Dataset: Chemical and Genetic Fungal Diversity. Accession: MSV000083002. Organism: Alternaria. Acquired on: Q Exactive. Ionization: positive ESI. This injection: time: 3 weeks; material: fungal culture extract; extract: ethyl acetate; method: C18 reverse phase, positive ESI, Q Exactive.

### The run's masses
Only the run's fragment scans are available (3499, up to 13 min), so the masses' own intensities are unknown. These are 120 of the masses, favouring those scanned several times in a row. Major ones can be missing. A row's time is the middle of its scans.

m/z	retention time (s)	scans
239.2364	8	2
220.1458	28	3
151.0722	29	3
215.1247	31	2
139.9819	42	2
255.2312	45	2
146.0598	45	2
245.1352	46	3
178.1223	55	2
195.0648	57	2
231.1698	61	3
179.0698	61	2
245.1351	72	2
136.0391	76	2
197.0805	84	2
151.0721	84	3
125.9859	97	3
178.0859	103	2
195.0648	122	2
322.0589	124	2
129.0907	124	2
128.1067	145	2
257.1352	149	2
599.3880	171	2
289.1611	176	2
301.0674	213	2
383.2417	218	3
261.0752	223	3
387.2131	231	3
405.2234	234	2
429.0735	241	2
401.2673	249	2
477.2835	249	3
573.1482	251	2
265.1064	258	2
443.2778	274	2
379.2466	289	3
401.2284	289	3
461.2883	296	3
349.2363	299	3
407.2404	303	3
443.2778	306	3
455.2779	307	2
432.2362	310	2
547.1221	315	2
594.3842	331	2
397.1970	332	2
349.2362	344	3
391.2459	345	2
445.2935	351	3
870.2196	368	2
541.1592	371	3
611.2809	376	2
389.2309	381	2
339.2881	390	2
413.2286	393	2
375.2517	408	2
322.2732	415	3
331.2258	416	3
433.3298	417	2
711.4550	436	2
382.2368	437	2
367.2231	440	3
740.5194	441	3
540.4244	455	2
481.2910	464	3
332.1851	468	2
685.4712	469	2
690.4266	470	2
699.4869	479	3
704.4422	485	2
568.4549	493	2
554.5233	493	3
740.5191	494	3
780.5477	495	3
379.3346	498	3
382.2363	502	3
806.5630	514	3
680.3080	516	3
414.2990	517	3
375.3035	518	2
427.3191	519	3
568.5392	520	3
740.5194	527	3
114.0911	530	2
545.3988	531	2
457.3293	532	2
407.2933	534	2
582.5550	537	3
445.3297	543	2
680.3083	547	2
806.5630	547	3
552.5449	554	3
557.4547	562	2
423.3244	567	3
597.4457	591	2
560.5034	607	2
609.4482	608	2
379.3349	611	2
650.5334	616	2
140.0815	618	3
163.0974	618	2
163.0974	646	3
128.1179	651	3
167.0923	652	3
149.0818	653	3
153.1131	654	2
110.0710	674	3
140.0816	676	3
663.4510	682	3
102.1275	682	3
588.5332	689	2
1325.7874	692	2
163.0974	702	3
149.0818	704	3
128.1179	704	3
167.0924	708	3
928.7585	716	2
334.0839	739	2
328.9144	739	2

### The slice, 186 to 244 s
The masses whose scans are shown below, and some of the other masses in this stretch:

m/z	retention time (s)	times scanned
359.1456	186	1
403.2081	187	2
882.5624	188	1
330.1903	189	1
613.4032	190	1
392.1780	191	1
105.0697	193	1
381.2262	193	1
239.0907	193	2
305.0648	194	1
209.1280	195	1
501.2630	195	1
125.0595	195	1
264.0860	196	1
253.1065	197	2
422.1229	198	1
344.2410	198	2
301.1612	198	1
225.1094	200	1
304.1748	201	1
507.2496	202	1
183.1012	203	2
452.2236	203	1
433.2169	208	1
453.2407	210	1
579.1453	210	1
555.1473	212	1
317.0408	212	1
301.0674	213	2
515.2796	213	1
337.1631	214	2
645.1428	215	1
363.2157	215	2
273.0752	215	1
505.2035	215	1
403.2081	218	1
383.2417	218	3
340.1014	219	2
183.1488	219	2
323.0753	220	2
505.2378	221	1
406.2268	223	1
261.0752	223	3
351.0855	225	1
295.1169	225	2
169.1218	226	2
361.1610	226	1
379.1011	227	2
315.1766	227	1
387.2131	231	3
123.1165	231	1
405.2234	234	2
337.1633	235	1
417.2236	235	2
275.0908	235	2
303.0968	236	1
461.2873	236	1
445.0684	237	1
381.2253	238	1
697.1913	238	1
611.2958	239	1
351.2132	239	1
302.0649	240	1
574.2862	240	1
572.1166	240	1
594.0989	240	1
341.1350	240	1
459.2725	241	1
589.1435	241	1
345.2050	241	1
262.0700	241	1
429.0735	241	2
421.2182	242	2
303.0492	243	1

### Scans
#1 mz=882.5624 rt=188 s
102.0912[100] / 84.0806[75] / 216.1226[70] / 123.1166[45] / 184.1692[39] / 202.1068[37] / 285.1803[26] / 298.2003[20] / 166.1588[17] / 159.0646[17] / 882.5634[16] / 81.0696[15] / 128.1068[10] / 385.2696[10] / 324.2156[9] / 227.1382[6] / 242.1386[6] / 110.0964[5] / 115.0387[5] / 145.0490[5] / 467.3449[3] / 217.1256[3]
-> Small ions: 166.1588 C11H20N+, 159.0646 C7H11O4+, 128.1068 C7H14NO+, 123.1166 C9H15+, 115.0387 C5H7O3+, 110.0964 C7H12N+, 102.0912 C5H12NO+, 84.0806 C5H10N+, 81.0696 C6H9+. Often a marker: 84.0806 (lysine or pipecolate immonium); isomers are possible.

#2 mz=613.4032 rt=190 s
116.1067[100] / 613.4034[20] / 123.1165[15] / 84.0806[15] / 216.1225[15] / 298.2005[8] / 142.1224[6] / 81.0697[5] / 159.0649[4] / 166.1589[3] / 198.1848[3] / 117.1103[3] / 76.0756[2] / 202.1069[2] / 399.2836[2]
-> Best ion formula, uncertain: C32H57N2O9+. Estimated probability 0.78.
Peak formulas, by exact mass: m/z 613.4034 precursor; m/z 298.2005 C16H28NO4+; m/z 216.1225 C10H18NO4+; m/z 142.1224 C8H16NO+; m/z 123.1165 C9H15+; m/z 116.1067 C6H14NO+; m/z 84.0806 C5H10N+; m/z 81.0697 C6H9+

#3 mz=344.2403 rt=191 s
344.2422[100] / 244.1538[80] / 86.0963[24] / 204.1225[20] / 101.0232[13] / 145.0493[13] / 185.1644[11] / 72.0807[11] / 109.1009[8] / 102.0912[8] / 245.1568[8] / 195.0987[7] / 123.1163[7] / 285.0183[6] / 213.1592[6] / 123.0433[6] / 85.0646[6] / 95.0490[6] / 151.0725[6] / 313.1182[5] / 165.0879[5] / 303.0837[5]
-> Small ions: 123.1163 C9H15+, 123.0433 C7H7O2+, 109.1009 C8H13+, 102.0912 C5H12NO+, 101.0232 C4H5O3+, 95.0490 C6H7O+, 86.0963 C5H12N+, 85.0646 C5H9O+, 72.0807 C4H10N+. Often a marker: 86.0963 (leucine or isoleucine immonium); isomers are possible.

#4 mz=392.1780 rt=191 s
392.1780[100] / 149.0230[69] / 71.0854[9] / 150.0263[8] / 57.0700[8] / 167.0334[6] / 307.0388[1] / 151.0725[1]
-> Ion C17H27N3NaO6+, likely [M+Na]+ of C17H27N3O6; structure open. Another ion of the same compound would help confirm this. Estimated probability 0.79.
Peak formulas, by exact mass: m/z 392.1780 precursor; m/z 167.0334 C8H7O4+; m/z 149.0230 C8H5O3+; m/z 71.0854 C5H11+; m/z 57.0700 C4H9+

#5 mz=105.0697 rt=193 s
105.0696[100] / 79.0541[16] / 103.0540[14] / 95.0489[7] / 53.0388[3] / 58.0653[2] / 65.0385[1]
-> Ion formula C8H9+; adduct and structure open.

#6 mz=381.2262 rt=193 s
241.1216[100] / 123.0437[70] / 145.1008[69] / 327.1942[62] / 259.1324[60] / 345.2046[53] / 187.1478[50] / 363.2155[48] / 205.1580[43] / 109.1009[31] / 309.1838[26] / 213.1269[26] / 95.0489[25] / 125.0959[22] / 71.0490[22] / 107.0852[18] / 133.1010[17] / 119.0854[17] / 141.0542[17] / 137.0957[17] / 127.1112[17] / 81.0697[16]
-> Ion C21H33O6+, likely [M+H]+ of C21H32O6; structure open. Estimated probability 0.98.
Peak formulas, by exact mass: m/z 363.2155 C21H31O5+ loss of H2O; m/z 345.2046 C21H29O4+ loss of 2 H2O; m/z 327.1942 C21H27O3+ loss of 3 H2O; m/z 309.1838 C21H25O2+; m/z 205.1580 C14H21O+; m/z 187.1478 C14H19+; m/z 145.1008 C11H13+; m/z 141.0542 C7H9O3+; m/z 137.0957 C9H13O+; m/z 133.1010 C10H13+; m/z 127.1112 C8H15O+; m/z 125.0959 C8H13O+; m/z 123.0437 C7H7O2+; m/z 119.0854 C9H11+; m/z 109.1009 C8H13+; m/z 107.0852 C8H11+; m/z 95.0489 C6H7O+; m/z 81.0697 C6H9+; m/z 71.0490 C4H7O+

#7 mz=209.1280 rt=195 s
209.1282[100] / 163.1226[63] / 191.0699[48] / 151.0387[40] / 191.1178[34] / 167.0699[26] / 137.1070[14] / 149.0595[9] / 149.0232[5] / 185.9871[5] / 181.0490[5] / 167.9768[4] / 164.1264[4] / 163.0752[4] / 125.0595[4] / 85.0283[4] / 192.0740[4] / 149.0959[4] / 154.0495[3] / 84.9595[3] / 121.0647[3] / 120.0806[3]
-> Ion formula C11H17N2O2+; adduct and structure open. A better scan would help confirm this. Estimated probability 0.97.
Peak formulas, by exact mass: m/z 209.1282 precursor; m/z 191.1178 C11H15N2O+ loss of H2O; m/z 163.1226 C10H15N2+ loss of CH2O2; m/z 163.0752 C10H11O2+ loss of CH6N2; m/z 149.0959 C10H13O+ loss of CH4N2O; m/z 149.0595 C9H9O2+ loss of C2H8N2; m/z 137.1070 C8H13N2+ loss of C3H4O2; m/z 125.0595 C7H9O2+ loss of C4H8N2; m/z 121.0647 C8H9O+ loss of C3H8N2O; m/z 120.0806 C8H10N+ loss of C3H7NO2; m/z 85.0283 C4H5O2+

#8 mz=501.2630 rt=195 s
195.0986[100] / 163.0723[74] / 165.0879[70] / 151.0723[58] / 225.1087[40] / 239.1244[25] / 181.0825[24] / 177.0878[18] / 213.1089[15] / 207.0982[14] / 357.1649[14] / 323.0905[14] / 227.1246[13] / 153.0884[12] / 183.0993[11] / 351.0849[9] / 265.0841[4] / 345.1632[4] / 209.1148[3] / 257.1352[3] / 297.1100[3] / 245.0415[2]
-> No confident match or formula.

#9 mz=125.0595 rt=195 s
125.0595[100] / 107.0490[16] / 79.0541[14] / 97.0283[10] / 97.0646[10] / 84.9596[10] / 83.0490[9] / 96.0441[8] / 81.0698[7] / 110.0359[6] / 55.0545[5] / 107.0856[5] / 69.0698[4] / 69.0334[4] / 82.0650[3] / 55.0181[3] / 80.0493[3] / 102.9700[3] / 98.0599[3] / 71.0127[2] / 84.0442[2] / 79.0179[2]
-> Ion C7H9O2+, likely [M+H]+ of C7H8O2; structure open. Estimated probability 0.86.
Peak formulas, by exact mass: m/z 125.0595 precursor; m/z 110.0359 C6H6O2+•; m/z 107.0490 C7H7O+ loss of H2O; m/z 97.0646 C6H9O+ loss of CO; m/z 97.0283 C5H5O2+ loss of C2H4; m/z 83.0490 C5H7O+ loss of C2H2O; m/z 81.0698 C6H9+ loss of CO2; m/z 79.0541 C6H7+ loss of CH2O2; m/z 79.0179 C5H3O+ loss of C2H6O; m/z 71.0127 C3H3O2+ loss of C4H6; m/z 69.0698 C5H9+ loss of C2O2; m/z 69.0334 C4H5O+ loss of C3H4O; m/z 55.0545 C4H7+ loss of C3H2O2; m/z 55.0181 C3H3O+ loss of C4H6O

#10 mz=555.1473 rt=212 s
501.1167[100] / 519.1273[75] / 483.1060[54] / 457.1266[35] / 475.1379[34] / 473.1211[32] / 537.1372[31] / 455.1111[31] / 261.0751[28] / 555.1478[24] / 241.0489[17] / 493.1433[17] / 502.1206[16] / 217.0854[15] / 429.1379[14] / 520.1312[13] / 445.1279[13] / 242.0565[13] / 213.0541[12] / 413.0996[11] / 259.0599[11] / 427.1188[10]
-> Ion C28H27O12+, likely [M+H]+ of C28H26O12; structure open. Estimated probability 0.92.
Peak formulas, by exact mass: m/z 555.1478 precursor; m/z 537.1372 C28H25O11+ loss of H2O; m/z 519.1273 C28H23O10+ loss of 2 H2O; m/z 501.1167 C28H21O9+ loss of 3 H2O; m/z 483.1060 C28H19O8+; m/z 475.1379 C27H23O8+ loss of CH4O4; m/z 473.1211 C27H21O8+; m/z 457.1266 C27H21O7+; m/z 455.1111 C27H19O7+; m/z 445.1279 C26H21O7+; m/z 413.0996 C25H17O6+; m/z 261.0751 C14H13O5+; m/z 259.0599 C14H11O5+; m/z 242.0565 C14H10O4+•; m/z 241.0489 C14H9O4+; m/z 217.0854 C13H13O3+; m/z 213.0541 C13H9O3+

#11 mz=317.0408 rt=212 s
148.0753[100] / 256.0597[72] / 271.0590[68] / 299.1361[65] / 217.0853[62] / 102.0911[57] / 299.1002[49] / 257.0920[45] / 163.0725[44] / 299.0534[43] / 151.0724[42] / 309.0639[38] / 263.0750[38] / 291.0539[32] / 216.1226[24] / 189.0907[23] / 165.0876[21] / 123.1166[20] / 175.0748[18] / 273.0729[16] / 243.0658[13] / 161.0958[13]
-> Small ions: 102.0911 C5H12NO+.

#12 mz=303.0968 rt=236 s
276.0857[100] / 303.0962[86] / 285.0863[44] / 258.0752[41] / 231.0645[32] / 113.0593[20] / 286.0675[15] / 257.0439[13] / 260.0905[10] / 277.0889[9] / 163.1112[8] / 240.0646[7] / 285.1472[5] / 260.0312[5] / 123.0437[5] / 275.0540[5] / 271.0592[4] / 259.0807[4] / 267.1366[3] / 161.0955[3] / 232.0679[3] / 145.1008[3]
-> Best ion formula, uncertain: C15H15N2O5+. Estimated probability 0.89.
Peak formulas, by exact mass: m/z 303.0962 precursor; m/z 285.0863 C15H13N2O4+ loss of H2O; m/z 276.0857 C14H14NO5+ loss of HCN; m/z 260.0905 C14H14NO4+ loss of HNCO; m/z 258.0752 C14H12NO4+ loss of CH3NO; m/z 257.0439 C14H9O5+ loss of CH6N2; m/z 240.0646 C14H10NO3+ loss of CH5NO2; m/z 231.0645 C13H11O4+ loss of C2H4N2O; m/z 123.0437 C7H7O2+; m/z 113.0593 C6H9O2+

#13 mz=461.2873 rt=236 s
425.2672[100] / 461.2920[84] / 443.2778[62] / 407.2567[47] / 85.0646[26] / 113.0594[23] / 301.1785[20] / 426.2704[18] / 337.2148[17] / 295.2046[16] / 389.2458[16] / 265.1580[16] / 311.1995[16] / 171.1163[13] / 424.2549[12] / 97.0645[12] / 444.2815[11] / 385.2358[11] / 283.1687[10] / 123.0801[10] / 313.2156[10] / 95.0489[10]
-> Neutral losses: H2O to 443.2778, 2 H2O to 425.2672, 3 H2O to 407.2567. Ranked ion formulas (unconfirmed): C27H41O6+ 0.85; C26H38N4NaO2+ 0.12. Under C27H41O6+: fragments: 443.2778 C27H39O5+, 425.2672 C27H37O4+, 407.2567 C27H35O3+, 389.2458 C27H33O2+, 385.2358 C24H33O4+, 313.2156 C21H29O2+, 311.1995 C21H27O2+, 301.1785 C19H25O3+, 295.2046 C21H27O+, 283.1687 C19H23O2+, 171.1163 C13H15+, 123.0801 C8H11O+, 113.0594 C6H9O2+, 97.0645 C6H9O+, 95.0489 C6H7O+, 85.0646 C5H9O+.

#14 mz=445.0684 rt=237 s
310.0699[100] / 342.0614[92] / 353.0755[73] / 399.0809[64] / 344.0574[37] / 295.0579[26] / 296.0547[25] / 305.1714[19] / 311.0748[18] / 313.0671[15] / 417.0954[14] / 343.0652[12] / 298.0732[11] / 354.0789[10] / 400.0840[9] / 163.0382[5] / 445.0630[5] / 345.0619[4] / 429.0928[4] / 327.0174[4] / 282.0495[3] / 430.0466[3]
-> Ranked ion formulas (unconfirmed): C20H17N2O8S+ 0.64. If right, neutral C20H16N2O8S, [M+H]+. Under C20H17N2O8S+: fragments: 399.0809 C19H15N2O8+, 353.0755 C18H13N2O6+, 344.0574 C17H14NO5S+, 310.0699 C17H12NO5+, 296.0547 C16H10NO5+, 163.0382 C9H7O3+.

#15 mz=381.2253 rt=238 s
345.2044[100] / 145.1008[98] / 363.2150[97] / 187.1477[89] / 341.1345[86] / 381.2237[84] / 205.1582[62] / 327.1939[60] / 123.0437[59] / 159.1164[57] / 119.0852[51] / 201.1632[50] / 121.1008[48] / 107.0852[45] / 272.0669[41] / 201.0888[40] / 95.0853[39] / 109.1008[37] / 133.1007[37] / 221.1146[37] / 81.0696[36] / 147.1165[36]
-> Neutral losses: H2O to 363.2150, 2 H2O to 345.2044, 3 H2O to 327.1939, C6H12O6 to 201.1632. Ranked ion formulas (unconfirmed): C21H33O6+ 0.84; C20H30N4NaO2+ 0.13. Under C21H33O6+: fragments: 363.2150 C21H31O5+, 345.2044 C21H29O4+, 327.1939 C21H27O3+, 205.1582 C14H21O+, 201.1632 C15H21+, 187.1477 C14H19+, 159.1164 C12H15+, 147.1165 C11H15+, 145.1008 C11H13+, 133.1007 C10H13+, 123.0437 C7H7O2+, 119.0852 C9H11+, 109.1008 C8H13+, 107.0852 C8H11+, 95.0853 C7H11+, 81.0696 C6H9+. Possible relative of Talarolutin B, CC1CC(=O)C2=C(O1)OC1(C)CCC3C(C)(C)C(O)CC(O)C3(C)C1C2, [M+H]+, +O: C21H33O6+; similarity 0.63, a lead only.

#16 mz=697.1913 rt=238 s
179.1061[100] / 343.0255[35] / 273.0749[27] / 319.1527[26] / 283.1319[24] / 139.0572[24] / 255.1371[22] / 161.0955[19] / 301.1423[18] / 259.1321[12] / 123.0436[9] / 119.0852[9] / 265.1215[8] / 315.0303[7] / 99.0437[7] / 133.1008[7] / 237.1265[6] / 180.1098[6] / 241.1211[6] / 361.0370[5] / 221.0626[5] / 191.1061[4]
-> Ranked ion formulas (unconfirmed): C26H37N2O20+ 0.54. If right, neutral C26H36N2O20, [M+H]+. Under C26H37N2O20+: fragment formulas: 319.1527 C18H23O5+, 315.0303 C7H11N2O12+, 301.1423 C18H21O4+, 283.1319 C18H19O3+, 273.0749 C15H13O5+, 265.1215 C18H17O2+, 259.1321 C16H19O3+, 255.1371 C17H19O2+, 241.1211 C16H17O2+, 237.1265 C17H17O+, 191.1061 C12H15O2+, 179.1061 C11H15O2+, 161.0955 C11H13O+, 133.1008 C10H13+, 123.0436 C7H7O2+, 119.0852 C9H11+, 99.0437 C5H7O2+.

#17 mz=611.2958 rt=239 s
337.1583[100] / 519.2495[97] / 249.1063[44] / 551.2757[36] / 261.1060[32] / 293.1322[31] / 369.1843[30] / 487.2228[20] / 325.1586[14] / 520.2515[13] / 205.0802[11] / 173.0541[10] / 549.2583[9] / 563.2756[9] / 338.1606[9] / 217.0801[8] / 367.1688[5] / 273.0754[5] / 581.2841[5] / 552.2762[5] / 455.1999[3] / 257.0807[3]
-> Neutral losses: C2H4O2 to 551.2757.

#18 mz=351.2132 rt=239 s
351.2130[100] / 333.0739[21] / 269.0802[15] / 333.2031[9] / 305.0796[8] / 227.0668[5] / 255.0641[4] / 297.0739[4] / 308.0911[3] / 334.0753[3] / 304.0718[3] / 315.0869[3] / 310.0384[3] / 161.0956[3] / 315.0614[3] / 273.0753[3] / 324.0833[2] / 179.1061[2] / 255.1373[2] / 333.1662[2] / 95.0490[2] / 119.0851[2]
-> Best ion formula, uncertain: C18H32NaO5+. A better scan would help confirm this.

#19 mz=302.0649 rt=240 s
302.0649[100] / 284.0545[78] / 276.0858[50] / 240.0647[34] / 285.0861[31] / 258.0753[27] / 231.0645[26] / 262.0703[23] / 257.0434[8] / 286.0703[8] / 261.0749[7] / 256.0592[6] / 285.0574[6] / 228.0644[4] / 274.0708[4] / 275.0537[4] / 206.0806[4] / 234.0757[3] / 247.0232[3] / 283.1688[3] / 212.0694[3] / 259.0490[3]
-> Ion C15H12NO6+, likely [M+H]+ of C15H11NO6; structure open. A better scan would help confirm this. Estimated probability 0.71.
Peak formulas, by exact mass: m/z 302.0649 precursor; m/z 284.0545 C15H10NO5+ loss of H2O; m/z 275.0537 C14H11O6+ loss of HCN; m/z 274.0708 C14H12NO5+ loss of CO; m/z 258.0753 C14H12NO4+ loss of CO2; m/z 257.0434 C14H9O5+ loss of CH3NO; m/z 256.0592 C14H10NO4+ loss of CH2O2; m/z 240.0647 C14H10NO3+ loss of CH2O3; m/z 231.0645 C13H11O4+ loss of C2HNO2; m/z 228.0644 C13H10NO3+ loss of C2H2O3

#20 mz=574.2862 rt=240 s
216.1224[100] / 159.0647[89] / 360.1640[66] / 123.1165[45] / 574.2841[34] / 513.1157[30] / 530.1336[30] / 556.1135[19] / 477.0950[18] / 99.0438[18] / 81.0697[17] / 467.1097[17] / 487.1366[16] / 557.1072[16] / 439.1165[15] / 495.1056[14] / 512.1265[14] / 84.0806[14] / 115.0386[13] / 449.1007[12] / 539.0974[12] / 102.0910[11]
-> Small ions: 159.0647 C7H11O4+, 123.1165 C9H15+, 115.0386 C5H7O3+, 102.0910 C5H12NO+, 99.0438 C5H7O2+, 84.0806 C5H10N+, 81.0697 C6H9+.

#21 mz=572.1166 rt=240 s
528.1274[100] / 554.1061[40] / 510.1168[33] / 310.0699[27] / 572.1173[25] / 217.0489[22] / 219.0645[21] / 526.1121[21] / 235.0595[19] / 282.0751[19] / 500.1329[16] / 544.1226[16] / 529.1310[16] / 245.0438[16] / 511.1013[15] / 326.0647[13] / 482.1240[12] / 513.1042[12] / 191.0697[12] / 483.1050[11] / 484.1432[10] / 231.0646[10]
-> Ion formula C30H22NO11+; adduct and structure open. Estimated probability 0.97.
Peak formulas, by exact mass: m/z 572.1173 precursor; m/z 554.1061 C30H20NO10+ loss of H2O; m/z 544.1226 C29H22NO10+ loss of CO; m/z 528.1274 C29H22NO9+ loss of CO2; m/z 526.1121 C29H20NO9+ loss of CH2O2; m/z 513.1042 C28H19NO9+•; m/z 511.1013 C29H19O9+ loss of CH3NO2; m/z 510.1168 C29H20NO8+ loss of CH2O3; m/z 500.1329 C28H22NO8+ loss of C2O3; m/z 483.1050 C28H19O8+ loss of C2H3NO3; m/z 482.1240 C28H20NO7+ loss of C2H2O4; m/z 326.0647 C17H12NO6+; m/z 310.0699 C17H12NO5+; m/z 282.0751 C16H12NO4+; m/z 245.0438 C13H9O5+; m/z 235.0595 C12H11O5+; m/z 231.0646 C13H11O4+; m/z 219.0645 C12H11O4+; m/z 217.0489 C12H9O4+; m/z 191.0697 C11H11O3+

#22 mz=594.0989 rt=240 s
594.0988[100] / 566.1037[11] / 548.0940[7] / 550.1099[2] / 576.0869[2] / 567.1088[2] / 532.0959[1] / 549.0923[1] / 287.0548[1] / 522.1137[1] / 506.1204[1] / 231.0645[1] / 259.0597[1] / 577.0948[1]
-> Ion C30H21NNaO11+, likely [M+Na]+ of C30H21NO11; structure open. Another ion of the same compound would help confirm this. Estimated probability 0.83.
Peak formulas, by exact mass: m/z 594.0988 precursor; m/z 576.0869 C30H19NNaO10+ loss of H2O; m/z 566.1037 C29H21NNaO10+ loss of CO; m/z 550.1099 C29H21NNaO9+ loss of CO2; m/z 548.0940 C29H19NNaO9+ loss of CH2O2; m/z 522.1137 C28H21NNaO8+ loss of C2O3; m/z 287.0548 C15H11O6+; m/z 259.0597 C14H11O5+; m/z 231.0645 C13H11O4+

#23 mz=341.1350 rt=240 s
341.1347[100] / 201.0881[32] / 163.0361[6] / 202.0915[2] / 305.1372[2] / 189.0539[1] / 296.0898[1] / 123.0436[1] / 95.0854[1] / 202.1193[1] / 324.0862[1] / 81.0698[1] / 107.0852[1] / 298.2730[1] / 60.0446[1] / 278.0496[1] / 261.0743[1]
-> Ion C18H22NaO5+, likely [M+Na]+ of C18H22O5; structure open. Another ion of the same compound would help confirm this. Estimated probability 0.82.
Peak formulas, by exact mass: m/z 341.1347 precursor; m/z 305.1372 C17H21O5+ loss of CHNa; m/z 201.0881 C11H14NaO2+; m/z 189.0539 C11H9O3+; m/z 163.0361 C7H8NaO3+

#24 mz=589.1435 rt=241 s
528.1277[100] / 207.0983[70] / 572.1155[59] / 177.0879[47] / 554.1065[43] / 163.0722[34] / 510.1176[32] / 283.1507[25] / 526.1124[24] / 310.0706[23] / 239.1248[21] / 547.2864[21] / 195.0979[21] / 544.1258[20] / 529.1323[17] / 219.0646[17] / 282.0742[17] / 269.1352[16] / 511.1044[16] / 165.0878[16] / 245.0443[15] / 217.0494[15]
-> Elutes with scan 22, and the two masses fit one molecule, C30H21NO11, as [M+Na]+ there and [M+NH4]+ here. So this ion is probably C30H25N2O11+.
Peak formulas, by exact mass: m/z 572.1155 C30H22NO11+ loss of NH3; m/z 554.1065 C30H20NO10+ loss of H2O + NH3; m/z 528.1277 C29H22NO9+ loss of CH3NO2; m/z 526.1124 C29H20NO9+ loss of CH5NO2; m/z 510.1176 C29H20NO8+ loss of CH5NO3; m/z 310.0706 C17H12NO5+; m/z 245.0443 C13H9O5+; m/z 219.0646 C12H11O4+; m/z 217.0494 C12H9O4+

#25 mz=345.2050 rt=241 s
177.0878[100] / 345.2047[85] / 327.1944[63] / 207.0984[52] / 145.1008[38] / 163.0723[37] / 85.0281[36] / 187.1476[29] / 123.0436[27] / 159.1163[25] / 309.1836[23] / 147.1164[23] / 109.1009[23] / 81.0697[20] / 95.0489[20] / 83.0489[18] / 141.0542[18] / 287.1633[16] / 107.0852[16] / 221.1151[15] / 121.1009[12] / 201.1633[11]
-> Ion formula C21H29O4+; adduct and structure open. Estimated probability 1.00.
Peak formulas, by exact mass: m/z 345.2047 precursor; m/z 327.1944 C21H27O3+ loss of H2O; m/z 309.1836 C21H25O2+ loss of 2 H2O; m/z 287.1633 C18H23O3+ loss of C3H6O; m/z 201.1633 C15H21+; m/z 187.1476 C14H19+; m/z 159.1163 C12H15+; m/z 147.1164 C11H15+; m/z 145.1008 C11H13+; m/z 141.0542 C7H9O3+; m/z 123.0436 C7H7O2+; m/z 109.1009 C8H13+; m/z 107.0852 C8H11+; m/z 95.0489 C6H7O+; m/z 85.0281 C4H5O2+; m/z 83.0489 C5H7O+; m/z 81.0697 C6H9+

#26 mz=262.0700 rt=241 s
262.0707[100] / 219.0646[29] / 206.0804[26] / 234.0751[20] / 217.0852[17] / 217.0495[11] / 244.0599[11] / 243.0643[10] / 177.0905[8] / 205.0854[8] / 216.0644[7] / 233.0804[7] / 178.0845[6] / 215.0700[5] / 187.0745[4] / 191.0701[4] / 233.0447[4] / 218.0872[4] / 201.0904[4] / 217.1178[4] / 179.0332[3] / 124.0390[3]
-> Ion C13H12NO5+, likely [M+H]+ of C13H11NO5; structure open. Estimated probability 0.72.
Peak formulas, by exact mass: m/z 262.0707 precursor; m/z 244.0599 C13H10NO4+ loss of H2O; m/z 234.0751 C12H12NO4+ loss of CO; m/z 233.0447 C12H9O5+ loss of CH3N; m/z 219.0646 C12H11O4+ loss of HNCO; m/z 217.0495 C12H9O4+ loss of CH3NO; m/z 216.0644 C12H10NO3+ loss of CH2O2; m/z 206.0804 C11H12NO3+ loss of C2O2; m/z 191.0701 C11H11O3+ loss of C2HNO2; m/z 187.0745 C12H11O2+ loss of CHNO3; m/z 179.0332 C9H7O4+ loss of C4H5NO; m/z 124.0390 C6H6NO2+

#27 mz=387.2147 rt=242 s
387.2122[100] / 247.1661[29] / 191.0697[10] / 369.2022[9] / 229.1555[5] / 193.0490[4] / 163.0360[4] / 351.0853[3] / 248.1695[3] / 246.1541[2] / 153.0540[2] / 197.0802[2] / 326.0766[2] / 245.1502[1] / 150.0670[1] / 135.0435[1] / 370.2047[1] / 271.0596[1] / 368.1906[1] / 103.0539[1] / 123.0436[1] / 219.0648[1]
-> Ion C21H32NaO5+, likely [M+Na]+ of C21H32O5; structure open. Estimated probability 0.78.
Peak formulas, by exact mass: m/z 387.2122 precursor; m/z 369.2022 C21H30NaO4+ loss of H2O; m/z 247.1661 C14H24NaO2+; m/z 245.1502 C14H22NaO2+; m/z 229.1555 C14H22NaO+; m/z 197.0802 C10H13O4+; m/z 193.0490 C10H9O4+; m/z 191.0697 C11H11O3+; m/z 163.0360 C7H8NaO3+; m/z 153.0540 C8H9O3+; m/z 135.0435 C8H7O2+

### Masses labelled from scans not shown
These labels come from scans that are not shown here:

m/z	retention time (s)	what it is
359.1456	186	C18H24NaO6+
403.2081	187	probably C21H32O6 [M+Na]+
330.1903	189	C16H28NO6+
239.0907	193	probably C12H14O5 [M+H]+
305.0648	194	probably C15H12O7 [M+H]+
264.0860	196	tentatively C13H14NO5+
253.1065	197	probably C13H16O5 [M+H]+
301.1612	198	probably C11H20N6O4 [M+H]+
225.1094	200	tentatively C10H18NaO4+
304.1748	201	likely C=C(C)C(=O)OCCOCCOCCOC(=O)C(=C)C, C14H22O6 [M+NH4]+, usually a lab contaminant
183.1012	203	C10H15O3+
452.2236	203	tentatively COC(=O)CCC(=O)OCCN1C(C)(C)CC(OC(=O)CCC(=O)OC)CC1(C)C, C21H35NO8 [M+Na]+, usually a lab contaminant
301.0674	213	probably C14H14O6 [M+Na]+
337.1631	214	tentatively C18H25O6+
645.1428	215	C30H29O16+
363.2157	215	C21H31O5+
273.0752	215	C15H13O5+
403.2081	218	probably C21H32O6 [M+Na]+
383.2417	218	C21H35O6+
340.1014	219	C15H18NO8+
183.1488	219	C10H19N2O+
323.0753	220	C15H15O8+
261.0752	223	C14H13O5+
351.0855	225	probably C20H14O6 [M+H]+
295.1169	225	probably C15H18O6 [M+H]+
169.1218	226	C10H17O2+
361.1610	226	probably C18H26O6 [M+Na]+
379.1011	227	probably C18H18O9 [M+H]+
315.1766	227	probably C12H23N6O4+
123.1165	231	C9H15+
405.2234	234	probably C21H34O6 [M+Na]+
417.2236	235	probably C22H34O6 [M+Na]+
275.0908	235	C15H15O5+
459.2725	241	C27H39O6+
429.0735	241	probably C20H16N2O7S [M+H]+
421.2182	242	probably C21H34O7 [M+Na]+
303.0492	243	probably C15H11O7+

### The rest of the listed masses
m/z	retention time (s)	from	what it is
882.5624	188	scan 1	unknown
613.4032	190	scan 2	tentatively C32H57N2O9+
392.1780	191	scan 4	probably C17H27N3O6 [M+Na]+
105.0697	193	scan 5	probably C8H9+
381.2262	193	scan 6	probably C21H32O6 [M+H]+
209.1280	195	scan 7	probably C11H17N2O2+
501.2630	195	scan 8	unknown
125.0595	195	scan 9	probably C7H8O2 [M+H]+
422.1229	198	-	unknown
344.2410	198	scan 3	unknown
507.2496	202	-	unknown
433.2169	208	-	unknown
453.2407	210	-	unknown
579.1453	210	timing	probably [2M+Na]+ of the molecule that gives 301.0674 (C14H14O6)
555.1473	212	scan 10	probably C28H26O12 [M+H]+
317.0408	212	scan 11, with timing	probably [M+K]+ of the molecule that gives 301.0674 (C14H14O6)
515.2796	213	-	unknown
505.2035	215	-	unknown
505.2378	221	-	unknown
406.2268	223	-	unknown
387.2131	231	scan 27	probably C21H32O5 [M+Na]+
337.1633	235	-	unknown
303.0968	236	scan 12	tentatively C15H15N2O5+
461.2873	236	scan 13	unknown
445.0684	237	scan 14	unknown
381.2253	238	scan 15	unknown
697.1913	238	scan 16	unknown
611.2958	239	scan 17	unknown
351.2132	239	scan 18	tentatively C18H32NaO5+
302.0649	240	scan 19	probably C15H11NO6 [M+H]+
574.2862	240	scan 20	unknown
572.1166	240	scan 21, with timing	probably [M+H]+ of the molecule that gives 594.0989 (C30H21NO11)
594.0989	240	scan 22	probably C30H21NO11 [M+Na]+
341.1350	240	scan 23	probably C18H22O5 [M+Na]+
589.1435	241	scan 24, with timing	probably [M+NH4]+ of the molecule that gives 594.0989 (C30H21NO11)
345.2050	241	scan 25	C21H29O4+
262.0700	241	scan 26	probably C13H11NO5 [M+H]+

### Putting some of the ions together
- At 213 s, 3 masses probably come from one molecule, C14H14O6: 301.0674 [M+Na]+, 317.0408 [M+K]+ and 579.1453 [2M+Na]+.
- At 240 s, 3 masses probably come from one molecule, C30H21NO11: 594.0989 [M+Na]+, 572.1166 [M+H]+ and 589.1435 [M+NH4]+.